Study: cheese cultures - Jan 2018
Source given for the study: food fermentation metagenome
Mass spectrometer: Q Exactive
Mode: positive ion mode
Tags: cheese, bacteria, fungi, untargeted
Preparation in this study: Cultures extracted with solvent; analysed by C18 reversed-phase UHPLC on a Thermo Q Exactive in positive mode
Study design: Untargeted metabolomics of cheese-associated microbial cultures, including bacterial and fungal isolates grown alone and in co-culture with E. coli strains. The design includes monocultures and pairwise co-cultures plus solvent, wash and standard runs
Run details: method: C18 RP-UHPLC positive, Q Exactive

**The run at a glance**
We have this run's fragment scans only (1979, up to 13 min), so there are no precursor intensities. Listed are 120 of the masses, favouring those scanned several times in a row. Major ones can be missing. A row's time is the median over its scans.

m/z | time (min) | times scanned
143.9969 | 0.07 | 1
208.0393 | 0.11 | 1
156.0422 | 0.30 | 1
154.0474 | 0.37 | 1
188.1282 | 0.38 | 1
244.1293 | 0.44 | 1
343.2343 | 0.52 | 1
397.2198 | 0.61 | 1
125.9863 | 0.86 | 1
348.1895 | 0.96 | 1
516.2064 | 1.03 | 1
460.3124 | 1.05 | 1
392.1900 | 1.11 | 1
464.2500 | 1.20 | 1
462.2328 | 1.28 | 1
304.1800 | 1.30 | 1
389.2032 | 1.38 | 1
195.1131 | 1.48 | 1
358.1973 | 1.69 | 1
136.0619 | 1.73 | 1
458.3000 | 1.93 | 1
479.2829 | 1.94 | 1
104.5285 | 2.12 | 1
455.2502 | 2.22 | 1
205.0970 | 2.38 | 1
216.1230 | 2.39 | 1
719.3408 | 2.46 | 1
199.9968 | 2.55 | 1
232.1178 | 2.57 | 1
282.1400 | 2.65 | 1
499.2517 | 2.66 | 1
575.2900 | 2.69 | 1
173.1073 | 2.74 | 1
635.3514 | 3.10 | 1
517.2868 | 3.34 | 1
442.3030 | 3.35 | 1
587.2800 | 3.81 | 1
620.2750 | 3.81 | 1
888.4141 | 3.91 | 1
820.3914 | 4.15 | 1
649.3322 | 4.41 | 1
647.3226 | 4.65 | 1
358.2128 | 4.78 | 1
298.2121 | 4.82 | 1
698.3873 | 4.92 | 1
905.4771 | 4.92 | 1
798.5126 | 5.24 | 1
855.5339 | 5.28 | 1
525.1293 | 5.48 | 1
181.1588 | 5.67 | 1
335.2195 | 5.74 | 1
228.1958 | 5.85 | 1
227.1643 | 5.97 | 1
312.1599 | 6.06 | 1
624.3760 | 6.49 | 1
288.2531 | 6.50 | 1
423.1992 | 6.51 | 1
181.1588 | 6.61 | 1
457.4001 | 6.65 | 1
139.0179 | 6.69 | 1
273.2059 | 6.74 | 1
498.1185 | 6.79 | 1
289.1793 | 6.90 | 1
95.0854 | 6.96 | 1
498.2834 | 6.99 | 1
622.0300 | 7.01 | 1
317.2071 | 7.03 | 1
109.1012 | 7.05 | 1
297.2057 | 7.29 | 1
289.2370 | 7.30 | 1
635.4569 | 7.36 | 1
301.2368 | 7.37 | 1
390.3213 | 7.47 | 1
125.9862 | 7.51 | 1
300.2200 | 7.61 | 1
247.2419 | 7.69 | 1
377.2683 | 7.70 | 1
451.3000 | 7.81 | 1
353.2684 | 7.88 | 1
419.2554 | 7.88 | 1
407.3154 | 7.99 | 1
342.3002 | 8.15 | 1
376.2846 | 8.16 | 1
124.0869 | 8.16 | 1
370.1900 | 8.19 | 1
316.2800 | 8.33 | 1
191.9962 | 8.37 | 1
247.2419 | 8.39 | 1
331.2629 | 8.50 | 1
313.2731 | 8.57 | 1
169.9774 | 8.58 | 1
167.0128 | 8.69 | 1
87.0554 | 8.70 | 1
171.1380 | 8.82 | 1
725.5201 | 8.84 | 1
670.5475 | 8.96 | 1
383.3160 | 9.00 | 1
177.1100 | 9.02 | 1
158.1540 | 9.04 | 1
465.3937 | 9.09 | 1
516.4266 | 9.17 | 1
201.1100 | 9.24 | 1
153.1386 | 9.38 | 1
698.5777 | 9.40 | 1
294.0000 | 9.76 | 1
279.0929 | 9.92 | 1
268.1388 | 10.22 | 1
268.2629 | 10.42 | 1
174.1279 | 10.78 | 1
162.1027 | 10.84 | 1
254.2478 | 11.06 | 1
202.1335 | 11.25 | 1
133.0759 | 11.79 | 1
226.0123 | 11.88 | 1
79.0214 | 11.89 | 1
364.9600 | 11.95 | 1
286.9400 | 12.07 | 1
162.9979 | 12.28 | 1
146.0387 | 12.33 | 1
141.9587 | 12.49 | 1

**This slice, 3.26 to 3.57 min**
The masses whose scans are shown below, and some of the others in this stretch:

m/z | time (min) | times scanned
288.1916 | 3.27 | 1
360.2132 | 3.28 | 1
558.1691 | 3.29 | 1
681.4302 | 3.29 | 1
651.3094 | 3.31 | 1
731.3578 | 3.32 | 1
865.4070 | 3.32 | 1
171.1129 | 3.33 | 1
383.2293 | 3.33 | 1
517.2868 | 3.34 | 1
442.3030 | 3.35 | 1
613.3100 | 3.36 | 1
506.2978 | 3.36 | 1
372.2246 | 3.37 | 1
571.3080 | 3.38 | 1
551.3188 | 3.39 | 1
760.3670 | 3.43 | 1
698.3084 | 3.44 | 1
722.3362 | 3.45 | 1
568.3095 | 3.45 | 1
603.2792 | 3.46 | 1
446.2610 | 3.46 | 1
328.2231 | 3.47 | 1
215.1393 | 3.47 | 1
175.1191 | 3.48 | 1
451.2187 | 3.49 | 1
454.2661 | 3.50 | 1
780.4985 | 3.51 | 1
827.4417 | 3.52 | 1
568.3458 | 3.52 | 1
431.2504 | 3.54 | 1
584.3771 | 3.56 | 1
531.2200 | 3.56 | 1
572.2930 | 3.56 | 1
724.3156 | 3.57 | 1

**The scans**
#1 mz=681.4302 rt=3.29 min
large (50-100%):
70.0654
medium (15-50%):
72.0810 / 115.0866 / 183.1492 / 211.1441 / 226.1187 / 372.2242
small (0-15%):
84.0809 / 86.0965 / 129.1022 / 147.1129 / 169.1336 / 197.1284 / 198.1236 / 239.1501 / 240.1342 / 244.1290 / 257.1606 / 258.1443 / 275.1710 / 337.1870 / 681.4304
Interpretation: Assigned product ions: 372.2242 C16H30N5O5+, 226.1187 C10H16N3O3+, 70.0654 C4H8N+. Likely formula C32H56N8O8 ([M+H]+, ion C32H57N8O8+).
Structure candidates for C32H56N8O8 [M+H]+, most likely first: 0.08 CC(C)CC(N)C(=O)N1CCCC1C(=O)NC(C(=O)N1CCCC1C(=O)NC(CCC(N)=O)C(=O)NC(CCCCN)C(=O)O)C(C)C | 0.03 CCC(C)C(NC(=O)C1CCCN1C(=O)C(N)C(C)C)C(=O)N1CCCC1C(=O)NC(CCC(N)=O)C(=O)NC(CCCCN)C(=O)O (in silico) | 0.89 something else

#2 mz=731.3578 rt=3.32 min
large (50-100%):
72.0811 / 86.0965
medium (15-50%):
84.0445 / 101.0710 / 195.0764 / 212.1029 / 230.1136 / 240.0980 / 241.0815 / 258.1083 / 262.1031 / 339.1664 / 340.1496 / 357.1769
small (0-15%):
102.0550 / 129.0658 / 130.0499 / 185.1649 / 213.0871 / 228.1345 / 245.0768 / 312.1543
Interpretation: Fragments with one fitting formula: 129.0658 C5H9N2O2+, 101.0710 C4H9N2O+, 86.0965 C5H12N+, 84.0445 C4H6NO+, 72.0811 C4H10N+. No confident formula. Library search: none.

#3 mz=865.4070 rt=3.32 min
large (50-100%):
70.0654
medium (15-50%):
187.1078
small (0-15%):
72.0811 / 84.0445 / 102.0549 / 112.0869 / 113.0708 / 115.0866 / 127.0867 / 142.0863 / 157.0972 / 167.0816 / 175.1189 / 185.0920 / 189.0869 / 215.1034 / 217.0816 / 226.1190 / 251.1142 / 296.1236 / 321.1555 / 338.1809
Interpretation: Fragments with one fitting formula: 167.0816 C8H11N2O2+, 157.0972 C7H13N2O2+, 115.0866 C5H11N2O+, 72.0811 C4H10N+, 70.0654 C4H8N+. No confident formula. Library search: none.

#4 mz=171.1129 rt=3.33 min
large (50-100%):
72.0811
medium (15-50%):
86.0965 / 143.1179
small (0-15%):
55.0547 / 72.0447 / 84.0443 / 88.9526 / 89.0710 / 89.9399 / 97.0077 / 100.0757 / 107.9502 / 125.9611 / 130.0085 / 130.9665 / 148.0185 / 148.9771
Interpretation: Mass differences fit CO to 143.1179. Fragments: 143.1179 C7H15N2O+, 72.0811 C4H10N+. Likely formula C8H14N2O2 ([M+H]+, ion C8H15N2O2+).
Structure candidates for C8H14N2O2 [M+H]+, most likely first: 0.08 2-methyl-5-propan-2-yl-2,5-dihydropyrazine-3,6-diol, CC1N=C(O)C(C(C)C)N=C1O | 0.04 3-(2-methylpropyl)piperazine-2,5-dione, CC(C)CC1NC(=O)CNC1=O | 0.88 something else

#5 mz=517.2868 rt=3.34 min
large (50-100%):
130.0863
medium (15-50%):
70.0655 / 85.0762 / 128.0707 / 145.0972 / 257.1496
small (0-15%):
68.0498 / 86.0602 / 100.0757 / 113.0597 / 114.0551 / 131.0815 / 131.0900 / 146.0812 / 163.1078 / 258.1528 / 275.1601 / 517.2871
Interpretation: Tentative composition C23H41N4O9+. Class: Carboxylic acids and derivatives.

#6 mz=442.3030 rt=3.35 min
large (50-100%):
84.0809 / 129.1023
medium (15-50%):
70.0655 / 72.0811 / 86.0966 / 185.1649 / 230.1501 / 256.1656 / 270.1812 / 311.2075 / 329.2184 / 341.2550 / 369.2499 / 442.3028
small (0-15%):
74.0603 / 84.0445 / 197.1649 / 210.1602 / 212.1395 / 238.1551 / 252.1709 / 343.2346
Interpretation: Fragments with one fitting formula: 129.1023 C6H13N2O+, 86.0966 C5H12N+, 84.0809 C5H10N+, 72.0811 C4H10N+, 70.0655 C4H8N+. Formula candidates: C21H40N5O5+, score 0.77. The first would be C21H39N5O5 as [M+H]+. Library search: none.

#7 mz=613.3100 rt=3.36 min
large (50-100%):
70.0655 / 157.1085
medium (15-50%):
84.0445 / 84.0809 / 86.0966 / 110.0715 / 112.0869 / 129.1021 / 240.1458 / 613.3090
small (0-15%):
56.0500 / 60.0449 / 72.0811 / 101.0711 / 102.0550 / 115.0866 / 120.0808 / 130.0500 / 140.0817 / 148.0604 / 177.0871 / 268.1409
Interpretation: Assigned ions: 157.1085 C6H13N4O+, 70.0655 C4H8N+. Tentative composition C29H41N8O7+.

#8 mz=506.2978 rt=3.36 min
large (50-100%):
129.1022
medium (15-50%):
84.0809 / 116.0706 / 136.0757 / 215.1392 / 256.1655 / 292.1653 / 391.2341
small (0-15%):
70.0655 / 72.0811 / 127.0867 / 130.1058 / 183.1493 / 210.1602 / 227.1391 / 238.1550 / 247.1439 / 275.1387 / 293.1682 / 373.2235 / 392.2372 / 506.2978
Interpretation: Assigned product ions: 391.2341 C20H31N4O4+, 292.1653 C15H22N3O3+, 256.1655 C12H22N3O3+, 129.1022 C6H13N2O+, 116.0706 C5H10NO2+, 84.0809 C5H10N+. Likely formula C25H39N5O6 ([M+H]+, ion C25H40N5O6+).
Structure candidates for C25H39N5O6 [M+H]+, most likely first: 0.22 CC(C)C(NC(=O)C(CCCCN)NC(=O)C(N)Cc1ccc(O)cc1)C(=O)N1CCCC1C(=O)O (in silico) | 0.78 something else

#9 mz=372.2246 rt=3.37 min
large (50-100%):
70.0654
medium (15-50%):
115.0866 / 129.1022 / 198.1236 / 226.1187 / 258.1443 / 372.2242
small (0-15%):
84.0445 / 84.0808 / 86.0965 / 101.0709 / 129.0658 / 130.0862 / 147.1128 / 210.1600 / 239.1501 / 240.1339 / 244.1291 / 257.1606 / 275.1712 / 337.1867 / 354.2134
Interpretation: Tentatively prolylglutaminyllysine, NCCCCC(NC(=O)C(CCC(N)=O)NC(=O)C1CCCN1)C(=O)O or a related isomer (C16H29N5O5, [M+H]+). Class: Polypeptides.

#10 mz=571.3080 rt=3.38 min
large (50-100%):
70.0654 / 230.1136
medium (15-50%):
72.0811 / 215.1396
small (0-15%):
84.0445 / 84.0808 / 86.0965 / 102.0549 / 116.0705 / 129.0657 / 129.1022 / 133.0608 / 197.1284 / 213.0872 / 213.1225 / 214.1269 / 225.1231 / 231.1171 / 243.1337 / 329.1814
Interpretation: Fragments with one fitting formula: 129.1022 C6H13N2O+, 86.0965 C5H12N+, 84.0445 C4H6NO+, 72.0811 C4H10N+, 70.0654 C4H8N+. Formula candidates: C25H43N6O9+, score 0.29. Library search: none.

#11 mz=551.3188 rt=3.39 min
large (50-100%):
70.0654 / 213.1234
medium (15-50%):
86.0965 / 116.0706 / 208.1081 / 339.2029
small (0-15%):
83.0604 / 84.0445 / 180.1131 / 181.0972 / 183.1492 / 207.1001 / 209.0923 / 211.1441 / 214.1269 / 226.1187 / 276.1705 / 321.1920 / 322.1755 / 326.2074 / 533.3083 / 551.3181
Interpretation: Assigned product ions: 213.1234 C10H17N2O3+, 70.0654 C4H8N+. Likely formula C26H42N6O7 ([M+H]+, ion C26H43N6O7+). Class: Polypeptides.
Structure candidates for C26H42N6O7 [M+H]+, most likely first: 0.08 CC(C)CC(NC(=O)C1CCCN1C(=O)C(N)CCC(N)=O)C(=O)N1CCCC1C(=O)N1CCCC1C(=O)O (in silico) | 0.03 CCC(C)C(NC(=O)C(CCC(N)=O)NC(=O)C1CCCN1)C(=O)N1CCCC1C(=O)N1CCCC1C(=O)O (in silico) | 0.03 CCC(C)C(NC(=O)C1CCCN1C(=O)C(N)CCC(N)=O)C(=O)N1CCCC1C(=O)N1CCCC1C(=O)O (in silico) | 0.86 something else

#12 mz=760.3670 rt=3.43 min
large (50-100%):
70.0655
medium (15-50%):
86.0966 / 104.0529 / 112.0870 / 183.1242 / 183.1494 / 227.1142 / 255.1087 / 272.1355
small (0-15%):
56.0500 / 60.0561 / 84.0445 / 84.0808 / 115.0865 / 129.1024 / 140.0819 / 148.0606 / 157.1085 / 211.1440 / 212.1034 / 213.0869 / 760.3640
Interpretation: Fragments with one fitting formula: 157.1085 C6H13N4O+, 148.0606 C5H10NO4+, 112.0870 C5H10N3+, 86.0966 C5H12N+, 70.0655 C4H8N+. No confident formula. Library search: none.

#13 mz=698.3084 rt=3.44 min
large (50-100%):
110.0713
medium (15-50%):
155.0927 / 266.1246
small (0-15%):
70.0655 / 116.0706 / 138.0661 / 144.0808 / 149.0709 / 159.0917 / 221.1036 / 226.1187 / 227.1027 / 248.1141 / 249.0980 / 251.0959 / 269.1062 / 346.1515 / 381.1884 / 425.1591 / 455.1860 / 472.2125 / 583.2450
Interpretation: Assigned product ions: 249.0980 C11H13N4O3+, 159.0917 C10H11N2+, 155.0927 C6H11N4O+, 149.0709 C8H9N2O+, 144.0808 C10H10N+, 110.0713 C5H8N3+. Likely formula C32H43N9O7S ([M+H]+, ion C32H44N9O7S+). Class: Carboxylic acids and derivatives.
Structure candidates for C32H43N9O7S [M+H]+, most likely first: 0.22 CSCCC(NC(=O)C(N)Cc1c[nH]c2ccccc12)C(=O)NC(Cc1cnc[nH]1)C(=O)NC(CCC(N)=O)C(=O)N1CCCC1C(=O)O (in silico) | 0.78 something else

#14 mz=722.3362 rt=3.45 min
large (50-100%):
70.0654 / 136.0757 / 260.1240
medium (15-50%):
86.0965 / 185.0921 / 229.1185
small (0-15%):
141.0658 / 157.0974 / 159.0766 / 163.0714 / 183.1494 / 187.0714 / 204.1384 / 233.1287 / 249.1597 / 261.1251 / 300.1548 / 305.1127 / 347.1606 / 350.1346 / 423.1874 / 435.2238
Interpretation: Fragments with one fitting formula: 159.0766 C6H11N2O3+, 157.0974 C7H13N2O2+, 136.0757 C8H10NO+, 86.0965 C5H12N+, 70.0654 C4H8N+. No confident formula. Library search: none.

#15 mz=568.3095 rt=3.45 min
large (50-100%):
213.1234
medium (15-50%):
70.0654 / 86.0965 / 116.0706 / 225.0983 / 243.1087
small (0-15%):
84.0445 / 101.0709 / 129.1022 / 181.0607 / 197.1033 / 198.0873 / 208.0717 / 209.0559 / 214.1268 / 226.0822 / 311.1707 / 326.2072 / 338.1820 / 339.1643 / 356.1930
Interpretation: Tentatively CCC(C)C(NC(=O)C(CC(N)=O)NC(=O)C(N)CCC(N)=O)C(=O)N1CCCC1C(=O)N1CCCC1C(=O)O or a related isomer (C25H41N7O8, [M+H]+). Class: Polypeptides.
Structure candidates for C25H41N7O8 [M+H]+, most likely first: 0.22 CCC(C)C(NC(=O)C(CC(N)=O)NC(=O)C(N)CCC(N)=O)C(=O)N1CCCC1C(=O)N1CCCC1C(=O)O | 0.04 CC(C)CC(NC(=O)C(CC(N)=O)NC(=O)C(N)CCC(N)=O)C(=O)N1CCCC1C(=O)N1CCCC1C(=O)O (in silico) | 0.74 something else

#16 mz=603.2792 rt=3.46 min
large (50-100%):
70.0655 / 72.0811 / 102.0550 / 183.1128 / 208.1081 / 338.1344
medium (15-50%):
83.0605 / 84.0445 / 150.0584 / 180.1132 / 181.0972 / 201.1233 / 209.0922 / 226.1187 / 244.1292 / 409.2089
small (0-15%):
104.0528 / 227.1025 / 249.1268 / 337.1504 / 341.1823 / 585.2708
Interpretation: Fragments with one fitting formula: 102.0550 C4H8NO2+, 84.0445 C4H6NO+, 83.0605 C4H7N2+, 72.0811 C4H10N+, 70.0655 C4H8N+. No confident formula. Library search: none.

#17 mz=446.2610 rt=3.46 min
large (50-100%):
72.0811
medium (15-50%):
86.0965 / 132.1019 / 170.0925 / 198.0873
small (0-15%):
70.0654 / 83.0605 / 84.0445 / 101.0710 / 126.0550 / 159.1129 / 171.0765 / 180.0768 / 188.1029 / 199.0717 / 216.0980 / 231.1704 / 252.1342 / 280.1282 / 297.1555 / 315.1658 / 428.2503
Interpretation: Assigned product ions: 198.0873 C8H12N3O3+, 170.0925 C7H12N3O2+, 86.0965 C5H12N+, 72.0811 C4H10N+. Likely formula C19H35N5O7 ([M+H]+, ion C19H36N5O7+).

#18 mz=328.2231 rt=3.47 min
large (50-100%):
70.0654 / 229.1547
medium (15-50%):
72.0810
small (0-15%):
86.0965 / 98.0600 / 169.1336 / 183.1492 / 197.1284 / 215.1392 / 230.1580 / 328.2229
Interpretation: Tentatively Diprotin B, CC(C)CC(NC(=O)C1CCCN1C(=O)C(N)C(C)C)C(=O)O or a related isomer (C16H29N3O4, [M+H]+). Class: Carboxylic acids and derivatives.
Structure candidates for C16H29N3O4 [M+H]+, most likely first: 0.30 Diprotin B, CC(C)CC(NC(=O)C1CCCN1C(=O)C(N)C(C)C)C(=O)O | 0.11 CCC(C)C(NC(=O)C1CCCN1C(=O)C(N)C(C)C)C(=O)O | 0.59 something else

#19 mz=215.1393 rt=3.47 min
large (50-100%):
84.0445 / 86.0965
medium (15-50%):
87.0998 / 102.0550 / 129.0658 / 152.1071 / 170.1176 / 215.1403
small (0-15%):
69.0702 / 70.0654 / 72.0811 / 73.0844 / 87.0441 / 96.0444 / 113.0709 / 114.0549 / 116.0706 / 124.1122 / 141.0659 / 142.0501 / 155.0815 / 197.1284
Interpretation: Peaks explained: 170.1176 C9H16NO2+, 102.0550 C4H8NO2+, 86.0965 C5H12N+, 84.0445 C4H6NO+. Composition C10H19N2O3+; not identified further. Class: Carboxylic acids and derivatives.

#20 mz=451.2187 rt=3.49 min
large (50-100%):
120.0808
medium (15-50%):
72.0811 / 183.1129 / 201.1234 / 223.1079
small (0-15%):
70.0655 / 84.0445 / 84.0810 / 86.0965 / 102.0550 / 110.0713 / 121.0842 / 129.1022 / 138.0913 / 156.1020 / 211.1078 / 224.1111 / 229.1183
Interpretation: Peaks explained: 223.1079 C11H15N2O3+, 120.0808 C8H10N+. Level 3: related to the [M+H]+ ion of Glu-Val-Phe, CC(C)C(NC(=O)C(N)CCC(=O)O)C(=O)NC(Cc1ccccc1)C(=O)O, with +C2H3NO (+57.0215 Da). 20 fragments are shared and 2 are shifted. Formula C21H30N4O7, [M+H]+.

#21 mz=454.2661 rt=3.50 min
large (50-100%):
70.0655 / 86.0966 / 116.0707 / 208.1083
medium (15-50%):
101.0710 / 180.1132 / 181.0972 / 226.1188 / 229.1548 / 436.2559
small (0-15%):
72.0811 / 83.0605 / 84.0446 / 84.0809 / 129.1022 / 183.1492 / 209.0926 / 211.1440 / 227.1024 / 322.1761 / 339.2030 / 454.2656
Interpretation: Peaks explained: 116.0707 C5H10NO2+, 86.0966 C5H12N+. Likely formula C21H35N5O6 ([M+H]+, ion C21H36N5O6+). Class: Polypeptides.
Structure candidates for C21H35N5O6 [M+H]+, most likely first: 0.09 CC(C)CC(NC(=O)C1CCCN1C(=O)C(N)CCC(N)=O)C(=O)N1CCCC1C(=O)O (in silico) | 0.05 CCC(C)C(NC(=O)C1CCCN1C(=O)C(N)CCC(N)=O)C(=O)N1CCCC1C(=O)O (in silico) | 0.86 something else

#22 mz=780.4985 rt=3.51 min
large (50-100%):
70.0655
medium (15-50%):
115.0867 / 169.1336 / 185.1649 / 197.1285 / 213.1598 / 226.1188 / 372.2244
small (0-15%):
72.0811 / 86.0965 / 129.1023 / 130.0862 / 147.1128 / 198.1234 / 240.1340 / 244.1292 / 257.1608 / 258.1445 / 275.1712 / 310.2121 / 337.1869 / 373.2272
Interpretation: Peaks explained: 169.1336 C9H17N2O+, 70.0655 C4H8N+. Tentatively CC(C)CC(NC(=O)C(N)C(C)C)C(=O)N1CCCC1C(=O)NC(C(=O)N1CCCC1C(=O)NC(CCC(N)=O)C(=O)NC(CCCCN)C(=O)O)C(C)C or a related isomer (C37H65N9O9, [M+H]+). Class: Carboxylic acids and derivatives.
Structure candidates for C37H65N9O9 [M+H]+, most likely first: 0.14 CC(C)CC(NC(=O)C(N)C(C)C)C(=O)N1CCCC1C(=O)NC(C(=O)N1CCCC1C(=O)NC(CCC(N)=O)C(=O)NC(CCCCN)C(=O)O)C(C)C | 0.86 something else

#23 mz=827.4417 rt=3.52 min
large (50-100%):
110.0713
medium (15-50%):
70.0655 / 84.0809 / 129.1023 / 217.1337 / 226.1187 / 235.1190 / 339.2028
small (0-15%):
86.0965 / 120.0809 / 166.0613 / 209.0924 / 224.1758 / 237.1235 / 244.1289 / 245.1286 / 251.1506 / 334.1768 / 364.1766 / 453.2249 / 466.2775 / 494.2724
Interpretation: Fragments with one fitting formula: 129.1023 C6H13N2O+, 120.0809 C8H10N+, 110.0713 C5H8N3+, 84.0809 C5H10N+, 70.0655 C4H8N+. No confident formula. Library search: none.

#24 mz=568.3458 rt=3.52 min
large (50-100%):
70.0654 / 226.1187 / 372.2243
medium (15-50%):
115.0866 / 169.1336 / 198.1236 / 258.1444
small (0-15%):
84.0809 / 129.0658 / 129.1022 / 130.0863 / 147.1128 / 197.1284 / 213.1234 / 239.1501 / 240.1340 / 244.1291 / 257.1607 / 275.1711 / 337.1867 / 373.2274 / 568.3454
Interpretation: Fragment formulas: 372.2243 C16H30N5O5+, 226.1187 C10H16N3O3+, 70.0654 C4H8N+. Likely CC(C)C(NC(=O)C1CCCN1)C(=O)N1CCCC1C(=O)NC(CCC(N)=O)C(=O)NC(CCCCN)C(=O)O or a close isomer (C26H45N7O7, [M+H]+). Class: Polypeptides.

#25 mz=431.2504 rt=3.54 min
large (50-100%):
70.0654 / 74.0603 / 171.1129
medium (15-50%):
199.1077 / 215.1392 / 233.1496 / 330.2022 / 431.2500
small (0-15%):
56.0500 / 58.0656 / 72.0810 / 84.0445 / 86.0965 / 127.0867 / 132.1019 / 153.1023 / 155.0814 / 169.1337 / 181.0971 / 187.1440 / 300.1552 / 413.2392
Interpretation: Assigned product ions: 171.1129 C8H15N2O2+, 70.0654 C4H8N+. Likely formula C19H34N4O7 ([M+H]+, ion C19H35N4O7+).
Structure candidates for C19H34N4O7 [M+H]+, most likely first: 0.07 CCC(C)C(NC(=O)C(NC(=O)C1CCCN1C(=O)C(N)C(C)O)C(C)O)C(=O)O (in silico) | 0.06 CC(C)CC(NC(=O)C(NC(=O)C1CCCN1C(=O)C(N)C(C)O)C(C)O)C(=O)O (in silico) | 0.87 something else

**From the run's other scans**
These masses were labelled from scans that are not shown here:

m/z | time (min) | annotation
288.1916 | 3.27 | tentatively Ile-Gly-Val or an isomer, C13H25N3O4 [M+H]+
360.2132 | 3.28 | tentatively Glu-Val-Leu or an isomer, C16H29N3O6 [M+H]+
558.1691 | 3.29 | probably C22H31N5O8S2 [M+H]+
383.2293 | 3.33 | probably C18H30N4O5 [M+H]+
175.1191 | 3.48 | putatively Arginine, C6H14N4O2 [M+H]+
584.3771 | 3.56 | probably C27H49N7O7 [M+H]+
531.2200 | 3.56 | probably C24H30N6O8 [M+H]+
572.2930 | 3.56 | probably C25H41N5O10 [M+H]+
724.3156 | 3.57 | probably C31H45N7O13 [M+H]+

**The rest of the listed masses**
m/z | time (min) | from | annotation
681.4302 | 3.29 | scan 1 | probably C32H56N8O8 [M+H]+
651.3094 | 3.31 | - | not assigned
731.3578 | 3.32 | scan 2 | not assigned
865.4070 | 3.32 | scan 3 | not assigned
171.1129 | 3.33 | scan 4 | probably C8H14N2O2 [M+H]+
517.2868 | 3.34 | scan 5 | tentatively C23H41N4O9+
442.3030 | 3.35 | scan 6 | not assigned
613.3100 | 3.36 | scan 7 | tentatively C29H41N8O7+
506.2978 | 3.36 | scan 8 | probably C25H39N5O6 [M+H]+
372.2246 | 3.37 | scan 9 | tentatively prolylglutaminyllysine or an isomer, C16H29N5O5 [M+H]+
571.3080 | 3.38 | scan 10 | not assigned
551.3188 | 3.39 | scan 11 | probably C26H42N6O7 [M+H]+
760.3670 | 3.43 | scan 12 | not assigned
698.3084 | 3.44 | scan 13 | probably C32H43N9O7S [M+H]+
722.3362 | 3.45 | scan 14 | not assigned
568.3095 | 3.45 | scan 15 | tentatively CCC(C)C(NC(=O)C(CC(N)=O)NC(=O)C(N)CCC(N)=O)C(=O)N1CCCC1C(=O)N1CCCC1C(=O)O or an isomer, C25H41N7O8 [M+H]+
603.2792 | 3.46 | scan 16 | not assigned
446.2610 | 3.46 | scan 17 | probably C19H35N5O7 [M+H]+
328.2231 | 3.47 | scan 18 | tentatively Diprotin B or an isomer, C16H29N3O4 [M+H]+
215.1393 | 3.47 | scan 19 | C10H19N2O3+
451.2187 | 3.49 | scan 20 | probably C21H30N4O7 [M+H]+
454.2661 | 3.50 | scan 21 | probably C21H35N5O6 [M+H]+
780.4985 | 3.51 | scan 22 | tentatively CC(C)CC(NC(=O)C(N)C(C)C)C(=O)N1CCCC1C(=O)NC(C(=O)N1CCCC1C(=O)NC(CCC(N)=O)C(=O)NC(CCCCN)C(=O)O)C(C)C or an isomer, C37H65N9O9 [M+H]+
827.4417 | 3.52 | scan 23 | not assigned
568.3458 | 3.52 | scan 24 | likely CC(C)C(NC(=O)C1CCCN1)C(=O)N1CCCC1C(=O)NC(CCC(N)=O)C(=O)NC(CCCCN)C(=O)O or an isomer, C26H45N7O7 [M+H]+
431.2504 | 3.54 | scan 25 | probably C19H34N4O7 [M+H]+